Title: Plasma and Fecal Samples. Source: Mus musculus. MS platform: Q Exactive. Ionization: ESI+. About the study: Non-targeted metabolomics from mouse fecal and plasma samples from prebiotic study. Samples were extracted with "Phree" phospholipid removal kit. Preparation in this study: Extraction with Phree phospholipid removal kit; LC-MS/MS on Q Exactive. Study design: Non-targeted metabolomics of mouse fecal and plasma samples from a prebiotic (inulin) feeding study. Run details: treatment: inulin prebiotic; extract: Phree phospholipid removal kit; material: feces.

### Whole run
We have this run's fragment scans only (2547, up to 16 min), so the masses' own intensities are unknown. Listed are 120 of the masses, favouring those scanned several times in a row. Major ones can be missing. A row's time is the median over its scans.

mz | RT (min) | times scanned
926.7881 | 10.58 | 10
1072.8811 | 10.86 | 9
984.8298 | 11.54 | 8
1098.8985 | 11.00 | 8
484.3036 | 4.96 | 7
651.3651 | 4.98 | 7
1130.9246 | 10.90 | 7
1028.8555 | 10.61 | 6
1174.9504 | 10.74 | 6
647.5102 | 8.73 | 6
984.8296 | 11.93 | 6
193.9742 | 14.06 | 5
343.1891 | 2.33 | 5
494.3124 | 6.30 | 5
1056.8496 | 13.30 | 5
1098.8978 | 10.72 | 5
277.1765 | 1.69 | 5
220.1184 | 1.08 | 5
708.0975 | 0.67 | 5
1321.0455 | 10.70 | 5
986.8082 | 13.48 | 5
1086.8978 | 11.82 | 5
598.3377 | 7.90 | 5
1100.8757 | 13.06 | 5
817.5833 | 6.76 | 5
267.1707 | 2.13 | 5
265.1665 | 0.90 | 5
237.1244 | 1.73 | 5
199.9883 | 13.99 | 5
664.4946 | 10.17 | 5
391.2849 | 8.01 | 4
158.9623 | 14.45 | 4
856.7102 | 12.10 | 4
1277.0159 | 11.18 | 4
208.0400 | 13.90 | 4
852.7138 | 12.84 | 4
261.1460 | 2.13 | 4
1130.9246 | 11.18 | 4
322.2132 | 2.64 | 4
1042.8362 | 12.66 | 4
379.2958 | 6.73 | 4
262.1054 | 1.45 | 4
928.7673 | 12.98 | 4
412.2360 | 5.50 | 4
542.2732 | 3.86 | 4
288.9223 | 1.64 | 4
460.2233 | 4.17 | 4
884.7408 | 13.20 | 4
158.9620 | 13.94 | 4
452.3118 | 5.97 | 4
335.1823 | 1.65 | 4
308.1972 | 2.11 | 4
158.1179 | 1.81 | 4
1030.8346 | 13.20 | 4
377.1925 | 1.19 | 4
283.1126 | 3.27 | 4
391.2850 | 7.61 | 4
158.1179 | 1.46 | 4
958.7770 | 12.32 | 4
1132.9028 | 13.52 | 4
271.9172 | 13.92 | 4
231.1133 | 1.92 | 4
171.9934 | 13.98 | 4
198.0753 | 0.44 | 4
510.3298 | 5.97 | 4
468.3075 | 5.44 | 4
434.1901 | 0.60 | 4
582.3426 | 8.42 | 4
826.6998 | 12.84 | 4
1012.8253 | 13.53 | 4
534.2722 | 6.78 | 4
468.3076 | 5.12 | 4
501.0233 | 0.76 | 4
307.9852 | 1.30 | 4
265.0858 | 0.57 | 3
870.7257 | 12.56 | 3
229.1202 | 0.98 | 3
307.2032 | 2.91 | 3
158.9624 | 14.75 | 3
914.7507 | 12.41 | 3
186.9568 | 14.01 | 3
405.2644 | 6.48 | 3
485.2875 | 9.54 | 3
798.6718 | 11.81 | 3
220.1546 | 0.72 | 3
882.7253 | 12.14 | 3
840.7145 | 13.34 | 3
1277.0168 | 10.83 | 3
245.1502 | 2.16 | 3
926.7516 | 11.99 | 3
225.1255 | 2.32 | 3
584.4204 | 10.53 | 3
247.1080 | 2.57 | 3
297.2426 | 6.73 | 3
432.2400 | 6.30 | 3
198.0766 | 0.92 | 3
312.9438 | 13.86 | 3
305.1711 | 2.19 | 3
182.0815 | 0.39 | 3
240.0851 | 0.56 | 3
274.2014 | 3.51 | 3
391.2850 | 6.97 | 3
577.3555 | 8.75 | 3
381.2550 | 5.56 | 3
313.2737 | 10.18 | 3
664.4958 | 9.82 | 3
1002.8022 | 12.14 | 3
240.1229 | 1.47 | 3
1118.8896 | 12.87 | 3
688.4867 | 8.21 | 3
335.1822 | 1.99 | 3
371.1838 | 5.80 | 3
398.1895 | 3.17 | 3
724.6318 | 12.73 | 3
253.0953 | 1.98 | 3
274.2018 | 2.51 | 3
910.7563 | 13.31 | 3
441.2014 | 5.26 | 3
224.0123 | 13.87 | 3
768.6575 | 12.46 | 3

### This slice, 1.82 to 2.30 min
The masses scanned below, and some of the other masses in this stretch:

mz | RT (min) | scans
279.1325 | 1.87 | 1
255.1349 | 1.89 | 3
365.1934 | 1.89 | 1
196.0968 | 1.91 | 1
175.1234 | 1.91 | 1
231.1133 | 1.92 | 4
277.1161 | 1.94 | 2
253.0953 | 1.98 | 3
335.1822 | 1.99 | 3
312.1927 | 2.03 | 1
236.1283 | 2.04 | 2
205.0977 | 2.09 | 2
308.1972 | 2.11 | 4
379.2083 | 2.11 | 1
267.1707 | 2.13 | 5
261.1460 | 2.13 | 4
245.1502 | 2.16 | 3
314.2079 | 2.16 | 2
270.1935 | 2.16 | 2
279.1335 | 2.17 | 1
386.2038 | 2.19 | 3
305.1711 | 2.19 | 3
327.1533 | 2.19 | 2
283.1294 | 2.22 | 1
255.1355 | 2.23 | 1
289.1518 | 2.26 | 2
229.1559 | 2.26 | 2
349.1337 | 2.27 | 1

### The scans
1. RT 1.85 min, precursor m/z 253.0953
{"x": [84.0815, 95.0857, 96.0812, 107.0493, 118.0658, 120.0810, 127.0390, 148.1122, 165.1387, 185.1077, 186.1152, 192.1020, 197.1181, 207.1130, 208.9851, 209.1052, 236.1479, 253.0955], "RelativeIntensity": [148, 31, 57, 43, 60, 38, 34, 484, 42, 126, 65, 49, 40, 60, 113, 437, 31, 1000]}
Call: Ion formula C13H14N2NaO2+; adduct and structure open. This ion alone may not settle the call.
Assigned peaks:
  84.0815: C5H10N+
  95.0857: C7H11+
  96.0812: C6H10N+
  107.0493: C7H7O+
  118.0658: C8H8N+
  120.0810: C8H10N+
  148.1122: C10H14N+
  185.1077: C12H13N2+ (loss of CHNaO2)
  186.1152: C12H14N2+•
  209.1052: C12H14N2Na+ (loss of CO2)
  253.0955: C13H14N2NaO2+ (precursor)

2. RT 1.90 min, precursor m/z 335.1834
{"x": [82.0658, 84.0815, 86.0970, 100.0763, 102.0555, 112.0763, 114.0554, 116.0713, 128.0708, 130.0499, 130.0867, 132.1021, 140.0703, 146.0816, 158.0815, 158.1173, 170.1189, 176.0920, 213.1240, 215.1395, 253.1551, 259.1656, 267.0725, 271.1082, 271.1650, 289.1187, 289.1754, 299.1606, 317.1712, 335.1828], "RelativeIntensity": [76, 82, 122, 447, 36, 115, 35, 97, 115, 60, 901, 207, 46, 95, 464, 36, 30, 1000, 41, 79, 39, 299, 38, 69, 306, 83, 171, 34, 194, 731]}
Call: Ion C14H27N2O7+, likely [M+H]+ of C14H26N2O7; structure open.
Assigned peaks:
  82.0658: C5H8N+
  84.0815: C5H10N+
  86.0970: C5H12N+
  100.0763: C5H10NO+
  112.0763: C6H10NO+
  116.0713: C5H10NO2+
  128.0708: C6H10NO2+
  130.0499: C5H8NO3+
  130.0867: C6H12NO2+
  132.1021: C6H14NO2+
  140.0703: C7H10NO2+
  146.0816: C6H12NO3+
  158.0815: C7H12NO3+
  176.0920: C7H14NO4+
  213.1240: C10H17N2O3+
  215.1395: C10H19N2O3+
  259.1656: C12H23N2O4+ (loss of C2H4O3)
  271.1650: C13H23N2O4+ (loss of CH2O2 + H2O)
  289.1754: C13H25N2O5+ (loss of CH2O2)
  317.1712: C14H25N2O6+ (loss of H2O)
  335.1828: C14H27N2O7+ (precursor)

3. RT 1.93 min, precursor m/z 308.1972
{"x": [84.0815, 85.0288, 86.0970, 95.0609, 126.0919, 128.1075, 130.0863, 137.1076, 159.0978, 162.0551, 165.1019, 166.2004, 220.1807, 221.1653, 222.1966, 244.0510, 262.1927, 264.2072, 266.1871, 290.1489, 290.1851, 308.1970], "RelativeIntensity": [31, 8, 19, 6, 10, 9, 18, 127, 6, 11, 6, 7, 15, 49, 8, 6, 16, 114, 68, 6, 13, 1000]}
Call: Ion C16H26N3O3+, likely [M+H]+ of C16H25N3O3; structure open.
Assigned peaks:
  84.0815: C5H10N+
  85.0288: C4H5O2+
  86.0970: C5H12N+
  95.0609: C5H7N2+
  126.0919: C7H12NO+
  128.1075: C7H14NO+
  130.0863: C6H12NO2+
  137.1076: C8H13N2+
  162.0551: C9H8NO2+
  165.1019: C9H13N2O+
  220.1807: C13H22N3+ (loss of C3H4O3)
  221.1653: C13H21N2O+ (loss of C3H5NO2)
  222.1966: C13H24N3+ (loss of C3H2O3)
  262.1927: C15H24N3O+ (loss of CH2O2)
  264.2072: C15H26N3O+ (loss of CO2)
  266.1871: C14H24N3O2+ (loss of C2H2O)
  308.1970: C16H26N3O3+ (precursor)
Ranked candidates for C16H25N3O3 [M+H]+:
  CC(=O)NC(CCCCNCCCc1cccnc1)C(=O)O (in silico) (0.15)
  CC(=O)NC(CCCCN=c1cc(C)n(C)c(C)c1)C(=O)O (in silico) (0.03)
  none of these (0.82)

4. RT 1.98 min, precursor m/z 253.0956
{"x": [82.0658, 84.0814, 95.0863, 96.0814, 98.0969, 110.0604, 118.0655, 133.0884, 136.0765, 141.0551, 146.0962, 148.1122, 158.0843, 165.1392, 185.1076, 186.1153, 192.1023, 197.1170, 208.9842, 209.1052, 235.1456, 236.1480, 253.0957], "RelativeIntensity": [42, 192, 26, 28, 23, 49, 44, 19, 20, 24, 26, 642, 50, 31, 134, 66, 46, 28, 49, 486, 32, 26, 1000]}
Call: Ion formula C13H14N2NaO2+; adduct and structure open. This ion alone may not settle the call.
Assigned peaks:
  82.0658: C5H8N+
  84.0814: C5H10N+
  95.0863: C7H11+
  96.0814: C6H10N+
  110.0604: C6H8NO+
  118.0655: C8H8N+
  146.0962: C10H12N+
  148.1122: C10H14N+
  185.1076: C12H13N2+ (loss of CHNaO2)
  186.1153: C12H14N2+•
  209.1052: C12H14N2Na+ (loss of CO2)
  253.0957: C13H14N2NaO2+ (precursor)

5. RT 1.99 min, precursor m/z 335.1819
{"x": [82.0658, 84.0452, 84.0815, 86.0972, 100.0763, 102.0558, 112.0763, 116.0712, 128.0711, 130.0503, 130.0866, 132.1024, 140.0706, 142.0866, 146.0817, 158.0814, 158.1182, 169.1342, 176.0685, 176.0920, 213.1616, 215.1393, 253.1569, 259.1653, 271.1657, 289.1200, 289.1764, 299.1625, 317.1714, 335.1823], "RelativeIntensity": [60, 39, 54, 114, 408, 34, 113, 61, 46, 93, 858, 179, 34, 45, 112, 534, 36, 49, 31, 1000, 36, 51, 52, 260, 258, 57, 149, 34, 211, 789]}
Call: Ion C14H27N2O7+, likely [M+H]+ of C14H26N2O7; structure open. Class: Carboxylic acids and derivatives.
Assigned peaks:
  82.0658: C5H8N+
  84.0815: C5H10N+
  86.0972: C5H12N+
  100.0763: C5H10NO+
  112.0763: C6H10NO+
  116.0712: C5H10NO2+
  128.0711: C6H10NO2+
  130.0503: C5H8NO3+
  130.0866: C6H12NO2+
  132.1024: C6H14NO2+
  142.0866: C7H12NO2+
  146.0817: C6H12NO3+
  158.0814: C7H12NO3+
  169.1342: C9H17N2O+
  176.0920: C7H14NO4+
  215.1393: C10H19N2O3+
  259.1653: C12H23N2O4+ (loss of C2H4O3)
  271.1657: C13H23N2O4+ (loss of CH2O2 + H2O)
  289.1764: C13H25N2O5+ (loss of CH2O2)
  317.1714: C14H25N2O6+ (loss of H2O)
  335.1823: C14H27N2O7+ (precursor)

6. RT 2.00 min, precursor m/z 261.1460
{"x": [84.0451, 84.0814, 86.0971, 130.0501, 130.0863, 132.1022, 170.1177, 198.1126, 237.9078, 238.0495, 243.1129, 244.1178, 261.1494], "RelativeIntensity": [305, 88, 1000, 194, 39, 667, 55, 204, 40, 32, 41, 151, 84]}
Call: Neutral formula C11H20N2O5 ([M+H]+); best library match gamma-Glutamylleucine, SMILES C(=O)(O)C(N)CCC(O)=NC(CC(C)C)C(=O)O. Isomers are not excluded.
Assigned peaks:
  84.0451: C4H6NO+
  86.0971: C5H12N+
  130.0501: C5H8NO3+
  132.1022: C6H14NO2+
  170.1177: C9H16NO2+ (loss of C2H5NO3)
  198.1126: C10H16NO3+ (loss of CH5NO2)
  244.1178: C11H18NO5+ (loss of NH3)

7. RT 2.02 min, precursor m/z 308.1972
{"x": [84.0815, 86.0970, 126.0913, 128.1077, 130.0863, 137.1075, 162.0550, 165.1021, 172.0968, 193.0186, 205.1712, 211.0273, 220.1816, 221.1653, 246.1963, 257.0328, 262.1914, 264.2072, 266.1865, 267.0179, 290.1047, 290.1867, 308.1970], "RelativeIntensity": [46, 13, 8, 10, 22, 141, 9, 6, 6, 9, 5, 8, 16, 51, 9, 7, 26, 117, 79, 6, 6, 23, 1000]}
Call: Ion C16H26N3O3+, likely [M+H]+ of C16H25N3O3; structure open.
Assigned peaks:
  84.0815: C5H10N+
  86.0970: C5H12N+
  126.0913: C7H12NO+
  128.1077: C7H14NO+
  130.0863: C6H12NO2+
  137.1075: C8H13N2+
  162.0550: C9H8NO2+
  165.1021: C9H13N2O+
  172.0968: C8H14NO3+
  220.1816: C13H22N3+ (loss of C3H4O3)
  221.1653: C13H21N2O+ (loss of C3H5NO2)
  246.1963: C15H24N3+ (loss of CH2O3)
  262.1914: C15H24N3O+ (loss of CH2O2)
  264.2072: C15H26N3O+ (loss of CO2)
  266.1865: C14H24N3O2+ (loss of C2H2O)
  290.1867: C16H24N3O2+ (loss of H2O)
  308.1970: C16H26N3O3+ (precursor)
Ranked candidates for C16H25N3O3 [M+H]+:
  CC(=O)NC(CCCCNCCCc1cccnc1)C(=O)O (in silico) (0.15)
  CC(=O)NC(CCCCN=c1cc(C)n(C)c(C)c1)C(=O)O (in silico) (0.03)
  none of these (0.82)

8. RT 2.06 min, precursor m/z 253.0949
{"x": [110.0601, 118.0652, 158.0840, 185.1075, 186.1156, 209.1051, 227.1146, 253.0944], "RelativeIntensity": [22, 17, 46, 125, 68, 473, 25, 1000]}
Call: Ion formula C13H14N2NaO2+; adduct and structure open. This ion alone may not settle the call.
Assigned peaks:
  110.0601: C6H8NO+
  185.1075: C12H13N2+ (loss of CHNaO2)
  186.1156: C12H14N2+•
  209.1051: C12H14N2Na+ (loss of CO2)
  253.0944: C13H14N2NaO2+ (precursor)

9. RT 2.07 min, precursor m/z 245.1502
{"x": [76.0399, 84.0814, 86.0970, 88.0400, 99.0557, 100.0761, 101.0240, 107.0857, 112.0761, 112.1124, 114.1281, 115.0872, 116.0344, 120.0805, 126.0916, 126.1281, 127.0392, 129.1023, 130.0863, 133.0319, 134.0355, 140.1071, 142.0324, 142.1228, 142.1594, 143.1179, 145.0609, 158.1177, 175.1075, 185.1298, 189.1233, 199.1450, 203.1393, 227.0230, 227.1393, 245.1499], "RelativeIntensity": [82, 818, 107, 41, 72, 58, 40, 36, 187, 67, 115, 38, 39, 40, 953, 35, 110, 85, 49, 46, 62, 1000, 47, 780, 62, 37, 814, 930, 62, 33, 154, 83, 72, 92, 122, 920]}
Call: Ion C11H21N2O4+, likely [M+H]+ of C11H20N2O4; structure open.
Assigned peaks:
  76.0399: C2H6NO2+
  84.0814: C5H10N+
  86.0970: C5H12N+
  88.0400: C3H6NO2+
  99.0557: C4H7N2O+
  100.0761: C5H10NO+
  112.0761: C6H10NO+
  112.1124: C7H14N+
  114.1281: C7H16N+
  126.0916: C7H12NO+
  127.0392: C6H7O3+
  129.1023: C6H13N2O+
  130.0863: C6H12NO2+
  140.1071: C8H14NO+
  142.1228: C8H16NO+
  142.1594: C9H20N+
  145.0609: C5H9N2O3+
  158.1177: C8H16NO2+ (loss of C3H5NO2)
  175.1075: C7H15N2O3+ (loss of C4H6O)
  189.1233: C8H17N2O3+ (loss of C3H4O)
  199.1450: C10H19N2O2+ (loss of CH2O2)
  203.1393: C9H19N2O3+ (loss of C2H2O)
  227.1393: C11H19N2O3+ (loss of H2O)
  245.1499: C11H21N2O4+ (precursor)

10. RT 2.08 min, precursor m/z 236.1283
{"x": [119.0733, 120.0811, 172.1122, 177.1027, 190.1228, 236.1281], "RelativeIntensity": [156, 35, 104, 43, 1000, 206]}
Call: Ion C13H18NO3+, likely [M+H]+ of C13H17NO3; structure open.
Assigned peaks:
  119.0733: C8H9N+•
  172.1122: C12H14N+ (loss of CH2O2 + H2O)
  190.1228: C12H16NO+ (loss of CH2O2)
  236.1281: C13H18NO3+ (precursor)
Ranked candidates for C13H17NO3 [M+H]+:
  CC(=O)C(C)NC(Cc1ccccc1)C(=O)O (in silico) (0.19)
  none of these (0.81)

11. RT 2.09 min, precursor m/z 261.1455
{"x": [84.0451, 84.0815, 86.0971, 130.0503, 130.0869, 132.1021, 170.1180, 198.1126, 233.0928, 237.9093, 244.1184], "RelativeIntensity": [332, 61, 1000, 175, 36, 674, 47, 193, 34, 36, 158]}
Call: [M+H]+, C11H20N2O5, CC(C)CC(N=C(O)CCC(N)C(=O)O)C(=O)O, gamma-Glutamylleucine [level 2] A positional isomer or stereoisomer could give the same spectrum.
Assigned peaks:
  84.0451: C4H6NO+
  86.0971: C5H12N+
  130.0503: C5H8NO3+
  132.1021: C6H14NO2+
  170.1180: C9H16NO2+ (loss of C2H5NO3)
  198.1126: C10H16NO3+ (loss of CH5NO2)
  244.1184: C11H18NO5+ (loss of NH3)

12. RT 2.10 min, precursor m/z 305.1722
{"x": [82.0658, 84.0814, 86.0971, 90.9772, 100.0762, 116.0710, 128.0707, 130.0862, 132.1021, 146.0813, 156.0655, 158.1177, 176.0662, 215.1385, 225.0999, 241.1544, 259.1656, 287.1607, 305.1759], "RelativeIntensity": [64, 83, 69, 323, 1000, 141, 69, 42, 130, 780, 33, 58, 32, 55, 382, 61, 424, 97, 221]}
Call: Ion C13H25N2O6+, likely [M+H]+ of C13H24N2O6; structure open.
Assigned peaks:
  82.0658: C5H8N+
  84.0814: C5H10N+
  86.0971: C5H12N+
  100.0762: C5H10NO+
  116.0710: C5H10NO2+
  128.0707: C6H10NO2+
  130.0862: C6H12NO2+
  132.1021: C6H14NO2+
  146.0813: C6H12NO3+
  158.1177: C8H16NO2+
  215.1385: C10H19N2O3+ (loss of C3H6O3)
  225.0999: C11H15NO4+•
  241.1544: C12H21N2O3+ (loss of CH2O2 + H2O)
  259.1656: C12H23N2O4+ (loss of CH2O2)
  287.1607: C13H23N2O5+ (loss of H2O)
Ranked candidates for C13H24N2O6 [M+H]+:
  CCC(C)C(NC(=O)C(NC(C)C(=O)O)C(C)O)C(=O)O (in silico) (0.05)
  CCC(C)C(NC(=O)C(C)NC(C(=O)O)C(C)O)C(=O)O (in silico) (0.05)
  none of these (0.90)

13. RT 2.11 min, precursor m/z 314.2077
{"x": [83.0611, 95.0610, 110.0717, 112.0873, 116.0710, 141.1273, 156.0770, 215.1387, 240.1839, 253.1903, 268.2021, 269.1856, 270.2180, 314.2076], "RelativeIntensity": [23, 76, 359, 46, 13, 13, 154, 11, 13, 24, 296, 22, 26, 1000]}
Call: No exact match. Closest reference: a known compound, CCCCCCCC(C)NC(Cc1cnc[nH]1)C(=O)O ([M+H]+ 282.2176), shifted by +31.9898 (+O2). That gives C15H27N3O4 ([M+H]+). Most simply two more oxygens, position undetermined.
Assigned peaks:
  83.0611: C4H7N2+
  95.0610: C5H7N2+
  110.0717: C5H8N3+
  112.0873: C5H10N3+
  156.0770: C6H10N3O2+
  268.2021: C14H26N3O2+ (loss of CH2O2)
  270.2180: C14H28N3O2+ (loss of CO2)
  314.2076: C15H28N3O4+ (precursor)

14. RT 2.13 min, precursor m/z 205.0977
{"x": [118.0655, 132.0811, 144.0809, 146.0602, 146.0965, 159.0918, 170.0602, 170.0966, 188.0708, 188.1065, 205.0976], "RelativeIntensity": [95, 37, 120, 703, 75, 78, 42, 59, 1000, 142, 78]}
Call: Level 2: Tryptophan | C11H12N2O2 | [M+H]+ | C(c1c[nH]c2ccccc12)C(N)C(=O)O The isomer O=C(O)CNCc1c[nH]c2ccccc12 fits about as well.
Assigned peaks:
  118.0655: C8H8N+ (loss of C3H5NO2)
  132.0811: C9H10N+ (loss of C2H3NO2)
  144.0809: C10H10N+ (loss of CH3NO2)
  146.0602: C9H8NO+ (loss of C2H5NO)
  159.0918: C10H11N2+ (loss of CH2O2)
  170.0602: C11H8NO+ (loss of H2O + NH3)
  188.0708: C11H10NO2+ (loss of NH3)
  205.0976: C11H13N2O2+ (precursor)

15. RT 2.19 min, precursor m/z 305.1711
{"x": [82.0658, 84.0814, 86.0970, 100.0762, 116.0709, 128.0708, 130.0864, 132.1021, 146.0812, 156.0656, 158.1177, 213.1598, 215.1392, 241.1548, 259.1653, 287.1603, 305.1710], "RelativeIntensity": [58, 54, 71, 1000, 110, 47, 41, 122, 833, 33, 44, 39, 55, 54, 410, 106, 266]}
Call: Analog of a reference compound (CC(NC(C(=O)O)C(C)O)C(=O)O); mass difference +113.0841, +C6H11NO. Ion C13H25N2O6+, neutral C13H24N2O6. The link is tentative.
Assigned peaks:
  82.0658: C5H8N+
  84.0814: C5H10N+
  100.0762: C5H10NO+
  128.0708: C6H10NO2+
  146.0812: C6H12NO3+
  156.0656: C7H10NO3+
  213.1598: C11H21N2O2+ (loss of C2H4O4)
  215.1392: C10H19N2O3+ (loss of C3H6O3)
  241.1548: C12H21N2O3+ (loss of CH2O2 + H2O)
  259.1653: C12H23N2O4+ (loss of CH2O2)
  287.1603: C13H23N2O5+ (loss of H2O)
  305.1710: C13H25N2O6+ (precursor)

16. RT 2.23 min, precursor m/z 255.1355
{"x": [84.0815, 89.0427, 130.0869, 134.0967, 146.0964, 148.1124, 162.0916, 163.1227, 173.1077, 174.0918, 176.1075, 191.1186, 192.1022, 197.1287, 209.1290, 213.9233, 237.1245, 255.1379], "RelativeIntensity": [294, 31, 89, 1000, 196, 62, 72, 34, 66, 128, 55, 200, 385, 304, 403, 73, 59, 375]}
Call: Ion C12H19N2O4+, likely [M+H]+ of C12H18N2O4; structure open.
Assigned peaks:
  84.0815: C5H10N+
  130.0869: C6H12NO2+
  134.0967: C9H12N+
  146.0964: C10H12N+
  148.1124: C10H14N+
  162.0916: C10H12NO+ (loss of C2H7NO3)
  173.1077: C11H13N2+
  174.0918: C11H12NO+
  176.1075: C11H14NO+ (loss of CH5NO3)
  191.1186: C11H15N2O+ (loss of CH2O2 + H2O)
  192.1022: C11H14NO2+ (loss of CH5NO2)
  197.1287: C10H17N2O2+ (loss of C2H2O2)
  209.1290: C11H17N2O2+ (loss of CH2O2)
  237.1245: C12H17N2O3+ (loss of H2O)
Ranked candidates for C12H18N2O4 [M+H]+:
  pyrraline, NC(CCCCn1c(C=O)ccc1CO)C(=O)O (0.09)
  NC(CCCCn1cccc1C(=O)CO)C(=O)O (in silico) (0.05)
  none of these (0.86)

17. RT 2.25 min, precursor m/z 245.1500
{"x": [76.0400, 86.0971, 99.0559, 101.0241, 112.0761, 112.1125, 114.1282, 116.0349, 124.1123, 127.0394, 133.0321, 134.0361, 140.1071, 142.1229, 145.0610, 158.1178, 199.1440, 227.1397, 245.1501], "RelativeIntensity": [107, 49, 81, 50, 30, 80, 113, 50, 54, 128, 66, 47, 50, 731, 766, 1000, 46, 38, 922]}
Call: Ion C11H21N2O4+, likely [M+H]+ of C11H20N2O4; structure open.
Assigned peaks:
  76.0400: C2H6NO2+
  86.0971: C5H12N+
  99.0559: C4H7N2O+
  101.0241: C4H5O3+
  112.1125: C7H14N+
  114.1282: C7H16N+
  116.0349: C4H6NO3+
  124.1123: C8H14N+
  127.0394: C6H7O3+
  140.1071: C8H14NO+
  142.1229: C8H16NO+
  145.0610: C5H9N2O3+
  158.1178: C8H16NO2+ (loss of C3H5NO2)
  199.1440: C10H19N2O2+ (loss of CH2O2)
  245.1501: C11H21N2O4+ (precursor)

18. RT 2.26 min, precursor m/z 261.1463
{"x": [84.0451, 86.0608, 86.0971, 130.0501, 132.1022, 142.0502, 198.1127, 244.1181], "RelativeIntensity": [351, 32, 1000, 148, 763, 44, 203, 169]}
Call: gamma-Glutamylleucine, C11H20N2O5, [M+H]+, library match (level 2). SMILES CC(C)CC(N=C(O)CCC(N)C(=O)O)C(=O)O A positional isomer or stereoisomer could give the same spectrum.
Assigned peaks:
  84.0451: C4H6NO+
  86.0608: C4H8NO+
  86.0971: C5H12N+
  130.0501: C5H8NO3+
  132.1022: C6H14NO2+
  142.0502: C6H8NO3+
  198.1127: C10H16NO3+ (loss of CH5NO2)
  244.1181: C11H18NO5+ (loss of NH3)

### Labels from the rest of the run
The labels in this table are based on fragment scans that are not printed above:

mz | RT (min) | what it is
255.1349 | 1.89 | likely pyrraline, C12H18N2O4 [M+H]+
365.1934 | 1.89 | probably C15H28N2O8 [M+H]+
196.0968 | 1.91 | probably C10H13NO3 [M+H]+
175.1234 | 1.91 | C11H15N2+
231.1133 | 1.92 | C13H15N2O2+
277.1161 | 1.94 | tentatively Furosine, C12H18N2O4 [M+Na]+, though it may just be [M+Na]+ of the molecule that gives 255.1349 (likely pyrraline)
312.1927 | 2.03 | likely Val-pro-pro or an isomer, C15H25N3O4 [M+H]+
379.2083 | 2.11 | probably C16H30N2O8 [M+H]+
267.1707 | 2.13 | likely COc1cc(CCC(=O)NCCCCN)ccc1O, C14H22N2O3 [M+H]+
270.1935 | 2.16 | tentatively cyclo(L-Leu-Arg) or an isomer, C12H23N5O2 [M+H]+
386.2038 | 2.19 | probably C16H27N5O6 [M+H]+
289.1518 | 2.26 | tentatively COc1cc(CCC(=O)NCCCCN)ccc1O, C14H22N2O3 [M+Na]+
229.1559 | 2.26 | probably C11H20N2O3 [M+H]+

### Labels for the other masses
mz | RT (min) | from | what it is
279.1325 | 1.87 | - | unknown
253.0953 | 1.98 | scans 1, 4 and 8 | probably C13H14N2NaO2+
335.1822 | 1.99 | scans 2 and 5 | probably C14H26N2O7 [M+H]+
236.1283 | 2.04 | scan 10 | probably C13H17NO3 [M+H]+
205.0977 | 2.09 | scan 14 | putatively Tryptophan or an isomer, C11H12N2O2 [M+H]+
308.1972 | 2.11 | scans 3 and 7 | probably C16H25N3O3 [M+H]+
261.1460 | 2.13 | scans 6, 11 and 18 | putatively gamma-Glutamylleucine or an isomer, C11H20N2O5 [M+H]+
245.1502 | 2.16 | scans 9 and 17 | probably C11H20N2O4 [M+H]+
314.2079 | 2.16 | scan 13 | probably C15H27N3O4 [M+H]+
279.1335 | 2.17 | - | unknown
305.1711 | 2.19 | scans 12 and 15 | probably C13H24N2O6 [M+H]+
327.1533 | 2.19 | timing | probably [M+Na]+ of the molecule that gives 305.1711 (C13H24N2O6)
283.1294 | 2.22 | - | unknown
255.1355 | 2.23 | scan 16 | probably C12H18N2O4 [M+H]+
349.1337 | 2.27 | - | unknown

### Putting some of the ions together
- At 2.19 min, 2 masses probably come from one molecule, C13H24N2O6: 305.1711 [M+H]+ and 327.1533 [M+Na]+.